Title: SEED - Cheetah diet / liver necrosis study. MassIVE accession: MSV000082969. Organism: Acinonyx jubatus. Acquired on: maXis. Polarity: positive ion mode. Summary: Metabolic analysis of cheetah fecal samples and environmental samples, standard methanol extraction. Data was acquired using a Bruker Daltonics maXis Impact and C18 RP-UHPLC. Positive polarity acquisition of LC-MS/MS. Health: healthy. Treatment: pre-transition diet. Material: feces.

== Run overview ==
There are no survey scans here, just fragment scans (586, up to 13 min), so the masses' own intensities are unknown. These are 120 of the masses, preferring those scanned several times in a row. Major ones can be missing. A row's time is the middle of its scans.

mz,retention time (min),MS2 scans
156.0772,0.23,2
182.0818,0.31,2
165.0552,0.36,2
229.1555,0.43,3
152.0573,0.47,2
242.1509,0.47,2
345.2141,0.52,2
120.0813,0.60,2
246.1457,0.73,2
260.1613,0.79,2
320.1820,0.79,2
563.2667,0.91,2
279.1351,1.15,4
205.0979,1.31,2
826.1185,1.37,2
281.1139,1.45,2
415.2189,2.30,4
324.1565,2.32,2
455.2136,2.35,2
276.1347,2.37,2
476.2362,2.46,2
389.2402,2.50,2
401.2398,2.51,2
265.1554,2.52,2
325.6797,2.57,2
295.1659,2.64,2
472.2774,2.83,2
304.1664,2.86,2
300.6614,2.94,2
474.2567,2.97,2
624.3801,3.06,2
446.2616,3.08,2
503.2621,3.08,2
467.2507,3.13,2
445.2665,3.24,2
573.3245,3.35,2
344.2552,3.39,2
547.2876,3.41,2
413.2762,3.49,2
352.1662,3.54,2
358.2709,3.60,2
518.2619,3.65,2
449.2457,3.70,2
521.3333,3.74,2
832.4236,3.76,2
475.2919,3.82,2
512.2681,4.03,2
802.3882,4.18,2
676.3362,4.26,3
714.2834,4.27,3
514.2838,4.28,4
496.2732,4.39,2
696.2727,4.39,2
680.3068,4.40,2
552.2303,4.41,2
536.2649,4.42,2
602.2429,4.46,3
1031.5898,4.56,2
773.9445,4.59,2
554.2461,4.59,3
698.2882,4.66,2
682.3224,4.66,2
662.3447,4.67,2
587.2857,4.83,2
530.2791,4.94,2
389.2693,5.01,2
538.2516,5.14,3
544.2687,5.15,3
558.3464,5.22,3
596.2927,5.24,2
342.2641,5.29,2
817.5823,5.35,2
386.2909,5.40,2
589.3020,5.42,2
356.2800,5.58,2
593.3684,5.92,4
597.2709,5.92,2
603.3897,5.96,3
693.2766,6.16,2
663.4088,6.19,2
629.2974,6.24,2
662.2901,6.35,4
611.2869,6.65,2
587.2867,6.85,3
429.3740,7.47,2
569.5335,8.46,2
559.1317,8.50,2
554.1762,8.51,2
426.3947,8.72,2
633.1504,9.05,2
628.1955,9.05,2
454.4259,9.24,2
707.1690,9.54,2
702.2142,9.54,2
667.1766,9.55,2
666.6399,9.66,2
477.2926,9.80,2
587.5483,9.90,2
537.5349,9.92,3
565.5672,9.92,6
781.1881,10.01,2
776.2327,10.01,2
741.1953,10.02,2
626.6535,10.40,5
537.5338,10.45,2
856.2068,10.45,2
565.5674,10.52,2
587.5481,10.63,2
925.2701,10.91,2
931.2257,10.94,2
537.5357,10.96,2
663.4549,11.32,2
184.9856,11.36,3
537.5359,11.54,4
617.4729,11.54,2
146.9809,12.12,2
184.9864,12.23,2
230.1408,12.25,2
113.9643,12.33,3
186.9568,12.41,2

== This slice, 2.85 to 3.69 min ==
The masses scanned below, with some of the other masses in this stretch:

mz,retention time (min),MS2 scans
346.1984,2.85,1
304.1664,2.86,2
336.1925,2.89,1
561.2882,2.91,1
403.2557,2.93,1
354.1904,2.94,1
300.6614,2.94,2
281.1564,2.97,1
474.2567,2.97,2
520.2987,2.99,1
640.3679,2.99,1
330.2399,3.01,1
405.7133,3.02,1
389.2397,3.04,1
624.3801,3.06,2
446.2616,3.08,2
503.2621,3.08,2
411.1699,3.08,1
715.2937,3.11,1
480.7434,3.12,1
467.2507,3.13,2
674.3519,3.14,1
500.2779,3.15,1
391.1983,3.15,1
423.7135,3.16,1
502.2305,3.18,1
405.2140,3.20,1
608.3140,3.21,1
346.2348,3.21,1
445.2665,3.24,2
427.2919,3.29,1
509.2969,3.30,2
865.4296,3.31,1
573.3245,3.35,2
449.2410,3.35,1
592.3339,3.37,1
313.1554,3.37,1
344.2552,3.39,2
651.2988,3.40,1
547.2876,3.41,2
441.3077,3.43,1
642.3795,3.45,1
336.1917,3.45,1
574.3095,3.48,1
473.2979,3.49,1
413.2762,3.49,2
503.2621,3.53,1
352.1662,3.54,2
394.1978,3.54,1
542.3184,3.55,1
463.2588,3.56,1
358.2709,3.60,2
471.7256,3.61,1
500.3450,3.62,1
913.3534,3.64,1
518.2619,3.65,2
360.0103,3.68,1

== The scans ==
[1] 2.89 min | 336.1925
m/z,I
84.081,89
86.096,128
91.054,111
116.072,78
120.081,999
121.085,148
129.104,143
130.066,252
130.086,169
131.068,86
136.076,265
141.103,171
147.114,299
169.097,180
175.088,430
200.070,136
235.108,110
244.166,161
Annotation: Likely formula C17H25N3O4 ([M+H]+, ion C17H26N3O4+).
Peaks:
- m/z 244.166 C11H22N3O3+ (loss of C6H4O)
- m/z 235.108 C12H15N2O3+
- m/z 175.088 C10H11N2O+
- m/z 169.097 C8H13N2O2+
- m/z 147.114 C6H15N2O2+
- m/z 141.103 C7H13N2O+
- m/z 136.076 C8H10NO+
- m/z 130.086 C6H12NO2+
- m/z 130.066 C9H8N+
- m/z 129.104 C6H13N2O+
- m/z 120.081 C8H10N+
- m/z 116.072 C5H10NO2+
- m/z 91.054 C7H7+
- m/z 86.096 C5H12N+
- m/z 84.081 C5H10N+

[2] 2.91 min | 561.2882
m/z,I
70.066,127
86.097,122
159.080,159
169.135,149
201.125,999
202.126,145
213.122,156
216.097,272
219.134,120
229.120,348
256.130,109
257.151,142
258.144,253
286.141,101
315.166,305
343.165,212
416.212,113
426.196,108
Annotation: Fragments with one fitting formula: 86.097 C5H12N+, 70.066 C4H8N+. No confident formula. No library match.

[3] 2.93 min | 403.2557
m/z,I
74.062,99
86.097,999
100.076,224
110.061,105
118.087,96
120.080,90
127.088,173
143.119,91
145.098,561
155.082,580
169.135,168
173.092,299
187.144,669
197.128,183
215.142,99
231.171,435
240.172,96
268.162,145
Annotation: Likely formula C18H34N4O6 ([M+H]+, ion C18H35N4O6+).
Peaks:
- m/z 240.172 C12H22N3O2+
- m/z 231.171 C11H23N2O3+
- m/z 215.142 C10H19N2O3+
- m/z 187.144 C9H19N2O2+
- m/z 173.092 C7H13N2O3+
- m/z 169.135 C9H17N2O+
- m/z 155.082 C7H11N2O2+
- m/z 145.098 C6H13N2O2+
- m/z 143.119 C7H15N2O+
- m/z 127.088 C6H11N2O+
- m/z 120.080 C8H10N+
- m/z 118.087 C5H12NO2+
- m/z 110.061 C6H8NO+
- m/z 100.076 C5H10NO+
- m/z 86.097 C5H12N+
- m/z 74.062 C3H8NO+

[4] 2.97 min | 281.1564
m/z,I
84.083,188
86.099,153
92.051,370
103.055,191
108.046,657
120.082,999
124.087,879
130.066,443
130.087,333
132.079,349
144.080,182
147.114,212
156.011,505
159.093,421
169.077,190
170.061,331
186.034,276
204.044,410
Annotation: Fragments with one fitting formula: 103.055 C8H7+, 92.051 C6H6N+. No confident formula. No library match.

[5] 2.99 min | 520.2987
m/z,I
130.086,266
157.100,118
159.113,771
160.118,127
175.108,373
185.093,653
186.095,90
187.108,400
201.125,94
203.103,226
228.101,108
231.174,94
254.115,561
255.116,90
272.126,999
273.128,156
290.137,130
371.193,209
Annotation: Likely formula C22H41N5O9 ([M+H]+, ion C22H42N5O9+).
Peaks:
- m/z 371.193 C16H27N4O6+
- m/z 290.137 C11H20N3O6+
- m/z 272.126 C11H18N3O5+
- m/z 254.115 C11H16N3O4+
- m/z 203.103 C8H15N2O4+
- m/z 201.125 C9H17N2O3+
- m/z 187.108 C8H15N2O3+
- m/z 185.093 C8H13N2O3+
- m/z 175.108 C7H15N2O3+
- m/z 159.113 C7H15N2O2+
- m/z 130.086 C6H12NO2+

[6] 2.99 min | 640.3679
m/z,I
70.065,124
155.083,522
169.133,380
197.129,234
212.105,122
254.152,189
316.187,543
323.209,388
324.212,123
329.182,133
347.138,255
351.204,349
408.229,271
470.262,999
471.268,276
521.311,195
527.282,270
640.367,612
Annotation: Fragments with one fitting formula: 70.065 C4H8N+. No confident formula. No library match.

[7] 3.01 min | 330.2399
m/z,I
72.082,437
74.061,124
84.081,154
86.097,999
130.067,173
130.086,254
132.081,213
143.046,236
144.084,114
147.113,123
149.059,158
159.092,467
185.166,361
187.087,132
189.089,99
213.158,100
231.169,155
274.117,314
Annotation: Likely formula C16H31N3O4 ([M+H]+, ion C16H32N3O4+).
Ranked candidates for C16H31N3O4 [M+H]+:
- Leu-Val-Val, CC(C)CC(N)C(=O)NC(C(=O)NC(C(=O)O)C(C)C)C(C)C: 8%
- Val-Ile-Val, CCC(C)C(NC(=O)C(N)C(C)C)C(=O)NC(C(=O)O)C(C)C: 5%
- Ile-Val-Val, CCC(C)C(N)C(=O)NC(C(=O)NC(C(=O)O)C(C)C)C(C)C: 5%
- Val-Leu-Val, CC(C)CC(NC(=O)C(N)C(C)C)C(=O)NC(C(=O)O)C(C)C: 4%
- other: 78%
Peaks:
- m/z 189.089 C7H13N2O4+
- m/z 185.166 C10H21N2O+
- m/z 159.092 C10H11N2+
- m/z 149.059 C7H7N3O+•
- m/z 147.113 C6H15N2O2+
- m/z 143.046 C5H7N2O3+
- m/z 132.081 C9H10N+
- m/z 130.086 C6H12NO2+
- m/z 130.067 C9H8N+
- m/z 86.097 C5H12N+
- m/z 84.081 C5H10N+
- m/z 74.061 C3H8NO+
- m/z 72.082 C4H10N+

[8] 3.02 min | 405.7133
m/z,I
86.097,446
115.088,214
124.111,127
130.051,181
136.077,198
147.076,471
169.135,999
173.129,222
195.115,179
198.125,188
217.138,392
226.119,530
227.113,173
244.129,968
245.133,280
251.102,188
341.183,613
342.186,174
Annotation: Fragments with one fitting formula: 147.076 C5H11N2O3+, 136.077 C8H10NO+, 115.088 C5H11N2O+, 86.097 C5H12N+. No confident formula. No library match.

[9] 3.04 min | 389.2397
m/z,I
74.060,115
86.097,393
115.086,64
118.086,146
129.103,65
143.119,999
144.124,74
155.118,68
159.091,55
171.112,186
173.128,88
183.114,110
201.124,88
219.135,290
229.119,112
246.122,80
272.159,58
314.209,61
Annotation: Likely formula C17H32N4O6 ([M+H]+, ion C17H33N4O6+).
Peaks:
- m/z 314.209 C15H28N3O4+ (loss of C2H5NO2)
- m/z 229.119 C10H17N2O4+
- m/z 219.135 C9H19N2O4+
- m/z 201.124 C9H17N2O3+
- m/z 183.114 C9H15N2O2+
- m/z 173.128 C8H17N2O2+
- m/z 155.118 C8H15N2O+
- m/z 143.119 C7H15N2O+
- m/z 129.103 C6H13N2O+
- m/z 118.086 C5H12NO2+
- m/z 115.086 C5H11N2O+
- m/z 86.097 C5H12N+
- m/z 74.060 C3H8NO+

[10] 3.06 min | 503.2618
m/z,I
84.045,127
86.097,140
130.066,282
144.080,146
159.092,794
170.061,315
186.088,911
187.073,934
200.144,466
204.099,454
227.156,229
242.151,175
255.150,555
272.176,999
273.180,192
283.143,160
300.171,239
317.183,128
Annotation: Likely formula C24H34N6O6 ([M+H]+, ion C24H35N6O6+).
Ranked candidates for C24H34N6O6 [M+H]+:
- CC(C)CC(NC(=O)C(N)Cc1c[nH]c2ccccc12)C(=O)NC(CCC(N)=O)C(=O)NCC(=O)O (in silico): 14%
- CCC(C)C(NC(=O)C(N)Cc1c[nH]c2ccccc12)C(=O)NC(CCC(N)=O)C(=O)NCC(=O)O (in silico): 5%
- other: 81%
Peaks:
- m/z 317.183 C13H25N4O5+
- m/z 300.171 C17H22N3O2+
- m/z 272.176 C16H22N3O+
- m/z 255.150 C16H19N2O+
- m/z 242.151 C11H20N3O3+
- m/z 227.156 C15H19N2+
- m/z 204.099 C7H14N3O4+
- m/z 200.144 C14H18N+
- m/z 186.088 C7H12N3O3+
- m/z 170.061 C11H8NO+
- m/z 159.092 C10H11N2+
- m/z 144.080 C10H10N+
- m/z 130.066 C9H8N+
- m/z 86.097 C5H12N+
- m/z 84.045 C4H6NO+

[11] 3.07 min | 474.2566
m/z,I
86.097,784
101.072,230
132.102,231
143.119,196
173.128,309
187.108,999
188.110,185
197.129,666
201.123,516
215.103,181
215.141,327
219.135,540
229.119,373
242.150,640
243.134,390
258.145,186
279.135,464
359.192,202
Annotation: Likely formula C20H35N5O8 ([M+H]+, ion C20H36N5O8+). A better scan would help confirm this.
Peaks:
- m/z 359.192 C15H27N4O6+
- m/z 279.135 C14H19N2O4+
- m/z 258.145 C11H20N3O4+
- m/z 243.134 C11H19N2O4+
- m/z 242.150 C11H20N3O3+
- m/z 229.119 C10H17N2O4+
- m/z 219.135 C9H19N2O4+
- m/z 215.141 C10H19N2O3+
- m/z 215.103 C9H15N2O4+
- m/z 201.123 C9H17N2O3+
- m/z 197.129 C10H17N2O2+
- m/z 187.108 C8H15N2O3+
- m/z 143.119 C7H15N2O+
- m/z 132.102 C6H14NO2+
- m/z 101.072 C4H9N2O+
- m/z 86.097 C5H12N+

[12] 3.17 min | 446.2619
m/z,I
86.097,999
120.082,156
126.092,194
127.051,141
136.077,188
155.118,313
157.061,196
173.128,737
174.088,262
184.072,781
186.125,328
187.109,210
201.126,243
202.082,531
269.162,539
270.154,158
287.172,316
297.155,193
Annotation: Fragments with one fitting formula: 136.077 C8H10NO+, 120.082 C8H10N+, 86.097 C5H12N+. No confident formula. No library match.

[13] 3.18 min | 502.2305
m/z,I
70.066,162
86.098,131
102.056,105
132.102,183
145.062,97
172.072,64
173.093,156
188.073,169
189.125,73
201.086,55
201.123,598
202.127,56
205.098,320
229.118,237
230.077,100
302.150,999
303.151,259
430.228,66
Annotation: Likely formula C24H31N5O7 ([M+H]+, ion C24H32N5O7+).
Ranked candidates for C24H31N5O7 [M+H]+:
- CC(NC(=O)C(N)CCC(=O)O)C(=O)N1CCCC1C(=O)NC(Cc1c[nH]c2ccccc12)C(=O)O (in silico): 8%
- CC(N)C(=O)NC(CCC(=O)O)C(=O)N1CCCC1C(=O)NC(Cc1c[nH]c2ccccc12)C(=O)O (in silico): 6%
- other: 86%
Peaks:
- m/z 302.150 C16H20N3O3+
- m/z 230.077 C8H12N3O5+
- m/z 205.098 C11H13N2O2+
- m/z 189.125 C8H17N2O3+
- m/z 188.073 C11H10NO2+
- m/z 173.093 C7H13N2O3+
- m/z 172.072 C6H10N3O3+
- m/z 145.062 C5H9N2O3+
- m/z 132.102 C6H14NO2+
- m/z 102.056 C4H8NO2+
- m/z 86.098 C5H12N+
- m/z 70.066 C4H8N+

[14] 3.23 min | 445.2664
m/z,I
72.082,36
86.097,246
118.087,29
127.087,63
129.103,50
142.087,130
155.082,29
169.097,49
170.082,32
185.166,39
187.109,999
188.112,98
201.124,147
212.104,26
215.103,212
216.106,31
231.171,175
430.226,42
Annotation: Likely formula C20H36N4O7 ([M+H]+, ion C20H37N4O7+). Class: Polypeptides.
Ranked candidates for C20H36N4O7 [M+H]+:
- CC(C)CC(NC(=O)C(NC(=O)C(N)CC(=O)O)C(C)C)C(=O)NC(C(=O)O)C(C)C (in silico): 16%
- CCC(C)C(NC(=O)C(NC(=O)C(N)CC(=O)O)C(C)C)C(=O)NC(C(=O)O)C(C)C (in silico): 5%
- other: 79%
Peaks:
- m/z 231.171 C11H23N2O3+
- m/z 215.103 C9H15N2O4+
- m/z 201.124 C9H17N2O3+
- m/z 187.109 C8H15N2O3+
- m/z 169.097 C8H13N2O2+
- m/z 142.087 C7H12NO2+
- m/z 129.103 C6H13N2O+
- m/z 127.087 C6H11N2O+
- m/z 86.097 C5H12N+

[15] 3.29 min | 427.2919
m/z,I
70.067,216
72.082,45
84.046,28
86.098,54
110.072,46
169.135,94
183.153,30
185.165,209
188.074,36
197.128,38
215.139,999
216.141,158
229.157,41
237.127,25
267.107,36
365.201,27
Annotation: Likely formula C21H38N4O5 ([M+H]+, ion C21H39N4O5+). Class: Polypeptides.
Ranked candidates for C21H38N4O5 [M+H]+:
- CC(C)CC(NC(=O)C(N)C(C)C)C(=O)N1CCCC1C(=O)NC(C(=O)O)C(C)C: 15%
- CCC(C)C(NC(=O)C(N)C(C)C)C(=O)N1CCCC1C(=O)NC(C(=O)O)C(C)C (in silico): 7%
- other: 78%
Peaks:
- m/z 229.157 C11H21N2O3+
- m/z 215.139 C10H19N2O3+
- m/z 185.165 C10H21N2O+
- m/z 169.135 C9H17N2O+
- m/z 110.072 C5H8N3+
- m/z 86.098 C5H12N+
- m/z 72.082 C4H10N+

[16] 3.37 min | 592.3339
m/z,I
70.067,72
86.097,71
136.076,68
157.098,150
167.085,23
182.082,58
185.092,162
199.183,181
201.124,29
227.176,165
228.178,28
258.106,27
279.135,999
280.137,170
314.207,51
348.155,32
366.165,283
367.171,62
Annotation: Likely formula C29H45N5O8 ([M+H]+, ion C29H46N5O8+). Class: Polypeptides.
Ranked candidates for C29H45N5O8 [M+H]+:
- CCC(C)C(N)C(=O)NC(C(=O)NC(CO)C(=O)N1CCCC1C(=O)NC(Cc1ccc(O)cc1)C(=O)O)C(C)CC (in silico): 5%
- CC(C)CC(N)C(=O)NC(CC(C)C)C(=O)NC(CO)C(=O)N1CCCC1C(=O)NC(Cc1ccc(O)cc1)C(=O)O (in silico): 4%
- CCC(C)C(NC(=O)C(N)CC(C)C)C(=O)NC(CO)C(=O)N1CCCC1C(=O)NC(Cc1ccc(O)cc1)C(=O)O (in silico): 3%
- other: 88%
Peaks:
- m/z 279.135 C14H19N2O4+
- m/z 227.176 C12H23N2O2+
- m/z 199.183 C11H23N2O+
- m/z 185.092 C8H13N2O3+
- m/z 182.082 C9H12NO3+
- m/z 157.098 C7H13N2O2+
- m/z 136.076 C8H10NO+
- m/z 86.097 C5H12N+

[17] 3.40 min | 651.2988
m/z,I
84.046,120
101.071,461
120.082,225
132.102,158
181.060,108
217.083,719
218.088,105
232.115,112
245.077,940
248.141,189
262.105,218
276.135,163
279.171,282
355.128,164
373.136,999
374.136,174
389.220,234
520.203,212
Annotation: Fragments with one fitting formula: 120.082 C8H10N+, 101.071 C4H9N2O+. No confident formula. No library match.

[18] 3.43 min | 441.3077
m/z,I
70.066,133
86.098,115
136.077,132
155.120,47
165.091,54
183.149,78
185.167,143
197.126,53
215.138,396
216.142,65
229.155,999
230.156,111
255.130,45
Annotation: Likely formula C22H40N4O5 ([M+H]+, ion C22H41N4O5+).
Ranked candidates for C22H40N4O5 [M+H]+:
- CCC(C)C(NC(=O)C1CCCN1C(=O)C(NC(=O)C(N)CC(C)C)C(C)C)C(=O)O (in silico): 4%
- CC(C)CC(N)C(=O)NC(C(=O)N1CCCC1C(=O)NC(CC(C)C)C(=O)O)C(C)C (in silico): 3%
- CCC(C)C(N)C(=O)NC(C(=O)N1CCCC1C(=O)NC(C(=O)O)C(C)CC)C(C)C (in silico): 3%
- other: 90%
Peaks:
- m/z 229.155 C11H21N2O3+
- m/z 197.126 C5H17N4O4+
- m/z 185.167 C10H21N2O+
- m/z 183.149 C10H19N2O+
- m/z 155.120 C8H15N2O+
- m/z 136.077 C8H10NO+
- m/z 86.098 C5H12N+
- m/z 70.066 C4H8N+

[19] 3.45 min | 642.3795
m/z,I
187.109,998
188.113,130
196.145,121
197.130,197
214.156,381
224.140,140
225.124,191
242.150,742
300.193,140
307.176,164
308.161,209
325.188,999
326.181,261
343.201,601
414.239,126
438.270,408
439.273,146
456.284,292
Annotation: Likely formula C29H51N7O9 ([M+H]+, ion C29H52N7O9+).
Peaks:
- m/z 456.284 C21H38N5O6+
- m/z 414.239 C18H32N5O6+
- m/z 242.150 C11H20N3O3+
- m/z 225.124 C11H17N2O3+
- m/z 224.140 C11H18N3O2+
- m/z 214.156 C10H20N3O2+
- m/z 197.130 C10H17N2O2+
- m/z 196.145 C10H18N3O+
- m/z 187.109 C8H15N2O3+

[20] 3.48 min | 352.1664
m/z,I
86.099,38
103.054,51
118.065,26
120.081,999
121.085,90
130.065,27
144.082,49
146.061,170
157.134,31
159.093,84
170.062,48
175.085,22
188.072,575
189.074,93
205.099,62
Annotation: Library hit: H-phe-trp-oh; C20H21N3O3; [M+H]+; NC(Cc1ccccc1)C(=O)NC(Cc1c[nH]c2ccccc12)C(=O)O.
Peaks:
- m/z 205.099 C11H13N2O2+ from *NC(Cc1c[nH]c2ccccc12)C(=O)O
- m/z 188.072 C11H10NO2+ from *C(Cc1c[nH]c2ccccc12)C(=O)O
- m/z 159.093 C10H11N2+ tryptophan immonium
- m/z 146.061 C9H8NO+
- m/z 144.082 C10H10N+
- m/z 130.065 C9H8N+ indolylmethyl (quinolinium)
- m/z 120.081 C8H10N+ phenylalanine immonium
- m/z 118.065 C8H8N+
- m/z 103.054 C8H7+

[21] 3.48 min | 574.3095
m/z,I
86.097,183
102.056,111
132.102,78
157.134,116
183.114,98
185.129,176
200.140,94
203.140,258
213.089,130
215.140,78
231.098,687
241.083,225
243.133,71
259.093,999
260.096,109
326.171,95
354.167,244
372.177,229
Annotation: Likely formula C25H43N5O10 ([M+H]+, ion C25H44N5O10+).
Peaks:
- m/z 354.167 C16H24N3O6+
- m/z 259.093 C10H15N2O6+
- m/z 241.083 C10H13N2O5+
- m/z 231.098 C9H15N2O5+
- m/z 215.140 C10H19N2O3+
- m/z 213.089 C9H13N2O4+
- m/z 203.140 C9H19N2O3+
- m/z 200.140 C9H18N3O2+
- m/z 185.129 C9H17N2O2+
- m/z 183.114 C9H15N2O2+
- m/z 157.134 C8H17N2O+
- m/z 132.102 C6H14NO2+
- m/z 102.056 C4H8NO2+
- m/z 86.097 C5H12N+

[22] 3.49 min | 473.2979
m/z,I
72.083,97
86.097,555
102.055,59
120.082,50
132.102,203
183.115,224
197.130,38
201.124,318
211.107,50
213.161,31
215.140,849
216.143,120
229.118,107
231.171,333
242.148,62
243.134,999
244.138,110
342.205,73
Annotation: Likely formula C22H40N4O7 ([M+H]+, ion C22H41N4O7+).
Peaks:
- m/z 342.205 C16H28N3O5+
- m/z 243.134 C11H19N2O4+
- m/z 231.171 C11H23N2O3+
- m/z 229.118 C10H17N2O4+
- m/z 215.140 C10H19N2O3+
- m/z 211.107 C10H15N2O3+
- m/z 201.124 C9H17N2O3+
- m/z 132.102 C6H14NO2+
- m/z 120.082 C8H10N+
- m/z 102.055 C4H8NO2+
- m/z 86.097 C5H12N+

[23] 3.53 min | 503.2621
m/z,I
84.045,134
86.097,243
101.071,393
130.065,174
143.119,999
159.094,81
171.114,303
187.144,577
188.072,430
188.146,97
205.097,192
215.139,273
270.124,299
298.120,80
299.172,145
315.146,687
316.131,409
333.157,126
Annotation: Likely formula C24H34N6O6 ([M+H]+, ion C24H35N6O6+).
Ranked candidates for C24H34N6O6 [M+H]+:
- CCC(C)C(NC(=O)CN)C(=O)NC(CCC(N)=O)C(=O)NC(Cc1c[nH]c2ccccc12)C(=O)O (in silico): 8%
- CC(C)CC(NC(=O)CN)C(=O)NC(CCC(N)=O)C(=O)NC(Cc1c[nH]c2ccccc12)C(=O)O (in silico): 5%
- other: 87%
Peaks:
- m/z 333.157 C16H21N4O4+
- m/z 316.131 C16H18N3O4+
- m/z 315.146 C16H19N4O3+
- m/z 299.172 C13H23N4O4+
- m/z 298.120 C16H16N3O3+
- m/z 270.124 C15H16N3O2+
- m/z 215.139 C10H19N2O3+
- m/z 205.097 C11H13N2O2+
- m/z 188.072 C11H10NO2+
- m/z 187.144 C9H19N2O2+
- m/z 171.114 C8H15N2O2+
- m/z 143.119 C7H15N2O+
- m/z 130.065 C9H8N+
- m/z 101.071 C4H9N2O+
- m/z 86.097 C5H12N+
- m/z 84.045 C4H6NO+

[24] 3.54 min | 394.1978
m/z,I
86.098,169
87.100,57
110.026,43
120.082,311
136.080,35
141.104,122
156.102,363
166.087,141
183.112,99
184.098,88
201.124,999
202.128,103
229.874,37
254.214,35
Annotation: [M+H]+ of C19H27N3O6; a weak lead is Asp-Ile-Phe, CCC(C)C(NC(=O)C(N)CC(=O)O)C(=O)NC(Cc1ccccc1)C(=O)O or something close to it. Class: Polypeptides.
Peaks:
- m/z 201.124 C9H17N2O3+
- m/z 184.098 C9H14NO3+
- m/z 166.087 C9H12NO2+
- m/z 156.102 C8H14NO2+
- m/z 141.104 C7H13N2O+
- m/z 120.082 C8H10N+
- m/z 86.098 C5H12N+

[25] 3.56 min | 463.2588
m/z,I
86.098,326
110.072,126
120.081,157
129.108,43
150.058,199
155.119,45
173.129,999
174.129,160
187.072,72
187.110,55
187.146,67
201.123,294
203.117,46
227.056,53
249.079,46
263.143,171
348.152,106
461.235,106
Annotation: Likely formula C20H38N4O6S ([M+H]+, ion C20H39N4O6S+).
Peaks:
- m/z 348.152 C18H24N2O3S+•
- m/z 263.143 C11H23N2O3S+
- m/z 203.117 C12H15N2O+
- m/z 187.146 C9H19N2O2+
- m/z 187.110 C8H15N2O3+
- m/z 187.072 C7H11N2O4+
- m/z 174.129 C12H16N+
- m/z 173.129 C8H17N2O2+
- m/z 155.119 C8H15N2O+
- m/z 150.058 C5H12NO2S+
- m/z 120.081 C8H10N+
- m/z 110.072 C5H8N3+
- m/z 86.098 C5H12N+

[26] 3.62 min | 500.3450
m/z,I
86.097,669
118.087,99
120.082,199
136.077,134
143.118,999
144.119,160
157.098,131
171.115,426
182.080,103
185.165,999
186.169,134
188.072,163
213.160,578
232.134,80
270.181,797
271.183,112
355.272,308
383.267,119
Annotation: Likely formula C24H45N5O6 ([M+H]+, ion C24H46N5O6+). Class: Polypeptides.
Peaks:
- m/z 383.267 C19H35N4O4+
- m/z 355.272 C18H35N4O3+
- m/z 270.181 C13H24N3O3+
- m/z 232.134 C14H18NO2+
- m/z 213.160 C11H21N2O2+
- m/z 188.072 C11H10NO2+
- m/z 185.165 C10H21N2O+
- m/z 171.115 C8H15N2O2+
- m/z 157.098 C7H13N2O2+
- m/z 143.118 C7H15N2O+
- m/z 136.077 C8H10NO+
- m/z 120.082 C8H10N+
- m/z 118.087 C5H12NO2+
- m/z 86.097 C5H12N+

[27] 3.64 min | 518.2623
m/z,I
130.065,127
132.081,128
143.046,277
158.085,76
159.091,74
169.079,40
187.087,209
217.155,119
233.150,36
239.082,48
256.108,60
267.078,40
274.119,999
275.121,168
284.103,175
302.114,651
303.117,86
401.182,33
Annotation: Likely formula C25H35N5O7 ([M+H]+, ion C25H36N5O7+).
Ranked candidates for C25H35N5O7 [M+H]+:
- CC(C)C(NC(=O)C(NC(=O)C(Cc1c[nH]c2ccccc12)NC(=O)C(N)CC(=O)O)C(C)C)C(=O)O (in silico): 16%
- other: 84%
Peaks:
- m/z 302.114 C15H16N3O4+
- m/z 284.103 C15H14N3O3+
- m/z 274.119 C14H16N3O3+
- m/z 256.108 C14H14N3O2+
- m/z 239.082 C14H11N2O2+
- m/z 217.155 C10H21N2O3+
- m/z 187.087 C11H11N2O+
- m/z 159.091 C10H11N2+
- m/z 143.046 C5H7N2O3+
- m/z 132.081 C9H10N+
- m/z 130.065 C9H8N+

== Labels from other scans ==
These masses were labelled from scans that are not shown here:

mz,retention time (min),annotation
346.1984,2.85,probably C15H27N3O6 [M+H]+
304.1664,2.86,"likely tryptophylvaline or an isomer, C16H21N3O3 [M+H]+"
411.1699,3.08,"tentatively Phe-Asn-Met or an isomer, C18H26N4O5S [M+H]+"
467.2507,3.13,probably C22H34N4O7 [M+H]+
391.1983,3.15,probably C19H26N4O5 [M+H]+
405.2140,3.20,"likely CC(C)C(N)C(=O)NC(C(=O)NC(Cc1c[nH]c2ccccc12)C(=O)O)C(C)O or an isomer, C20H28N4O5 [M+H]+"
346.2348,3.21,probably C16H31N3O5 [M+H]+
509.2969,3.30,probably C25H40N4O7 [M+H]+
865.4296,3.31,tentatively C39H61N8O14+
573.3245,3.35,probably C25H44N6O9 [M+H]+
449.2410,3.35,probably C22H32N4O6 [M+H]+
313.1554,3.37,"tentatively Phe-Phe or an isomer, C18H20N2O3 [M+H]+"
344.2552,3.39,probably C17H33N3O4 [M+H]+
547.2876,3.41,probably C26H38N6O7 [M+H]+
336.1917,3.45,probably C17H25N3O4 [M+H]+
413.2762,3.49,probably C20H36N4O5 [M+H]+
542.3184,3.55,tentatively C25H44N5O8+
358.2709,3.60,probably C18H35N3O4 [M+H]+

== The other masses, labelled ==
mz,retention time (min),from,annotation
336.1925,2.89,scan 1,probably C17H25N3O4 [M+H]+
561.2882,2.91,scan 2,unknown
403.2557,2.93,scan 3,probably C18H34N4O6 [M+H]+
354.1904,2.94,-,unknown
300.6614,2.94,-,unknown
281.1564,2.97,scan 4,unknown
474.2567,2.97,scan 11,probably C20H35N5O8 [M+H]+
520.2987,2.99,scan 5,probably C22H41N5O9 [M+H]+
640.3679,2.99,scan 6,unknown
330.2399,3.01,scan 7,probably C16H31N3O4 [M+H]+
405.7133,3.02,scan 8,unknown
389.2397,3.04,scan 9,probably C17H32N4O6 [M+H]+
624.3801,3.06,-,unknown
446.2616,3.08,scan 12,unknown
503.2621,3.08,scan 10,probably C24H34N6O6 [M+H]+
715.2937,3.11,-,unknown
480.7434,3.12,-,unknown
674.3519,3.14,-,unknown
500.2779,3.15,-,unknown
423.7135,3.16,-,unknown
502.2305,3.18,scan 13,probably C24H31N5O7 [M+H]+
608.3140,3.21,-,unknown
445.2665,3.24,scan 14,probably C20H36N4O7 [M+H]+
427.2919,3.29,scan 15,probably C21H38N4O5 [M+H]+
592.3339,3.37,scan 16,probably C29H45N5O8 [M+H]+
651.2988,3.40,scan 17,unknown
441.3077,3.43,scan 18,probably C22H40N4O5 [M+H]+
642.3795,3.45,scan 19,probably C29H51N7O9 [M+H]+
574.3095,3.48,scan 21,probably C25H43N5O10 [M+H]+
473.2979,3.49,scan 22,probably C22H40N4O7 [M+H]+
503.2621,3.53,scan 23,probably C24H34N6O6 [M+H]+
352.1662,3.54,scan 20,"putatively H-phe-trp-oh, C20H21N3O3 [M+H]+"
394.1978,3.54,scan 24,"tentatively Asp-Ile-Phe or an isomer, C19H27N3O6 [M+H]+"
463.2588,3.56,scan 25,probably C20H38N4O6S [M+H]+
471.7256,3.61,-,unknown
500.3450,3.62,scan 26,probably C24H45N5O6 [M+H]+
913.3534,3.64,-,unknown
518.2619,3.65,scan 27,probably C25H35N5O7 [M+H]+
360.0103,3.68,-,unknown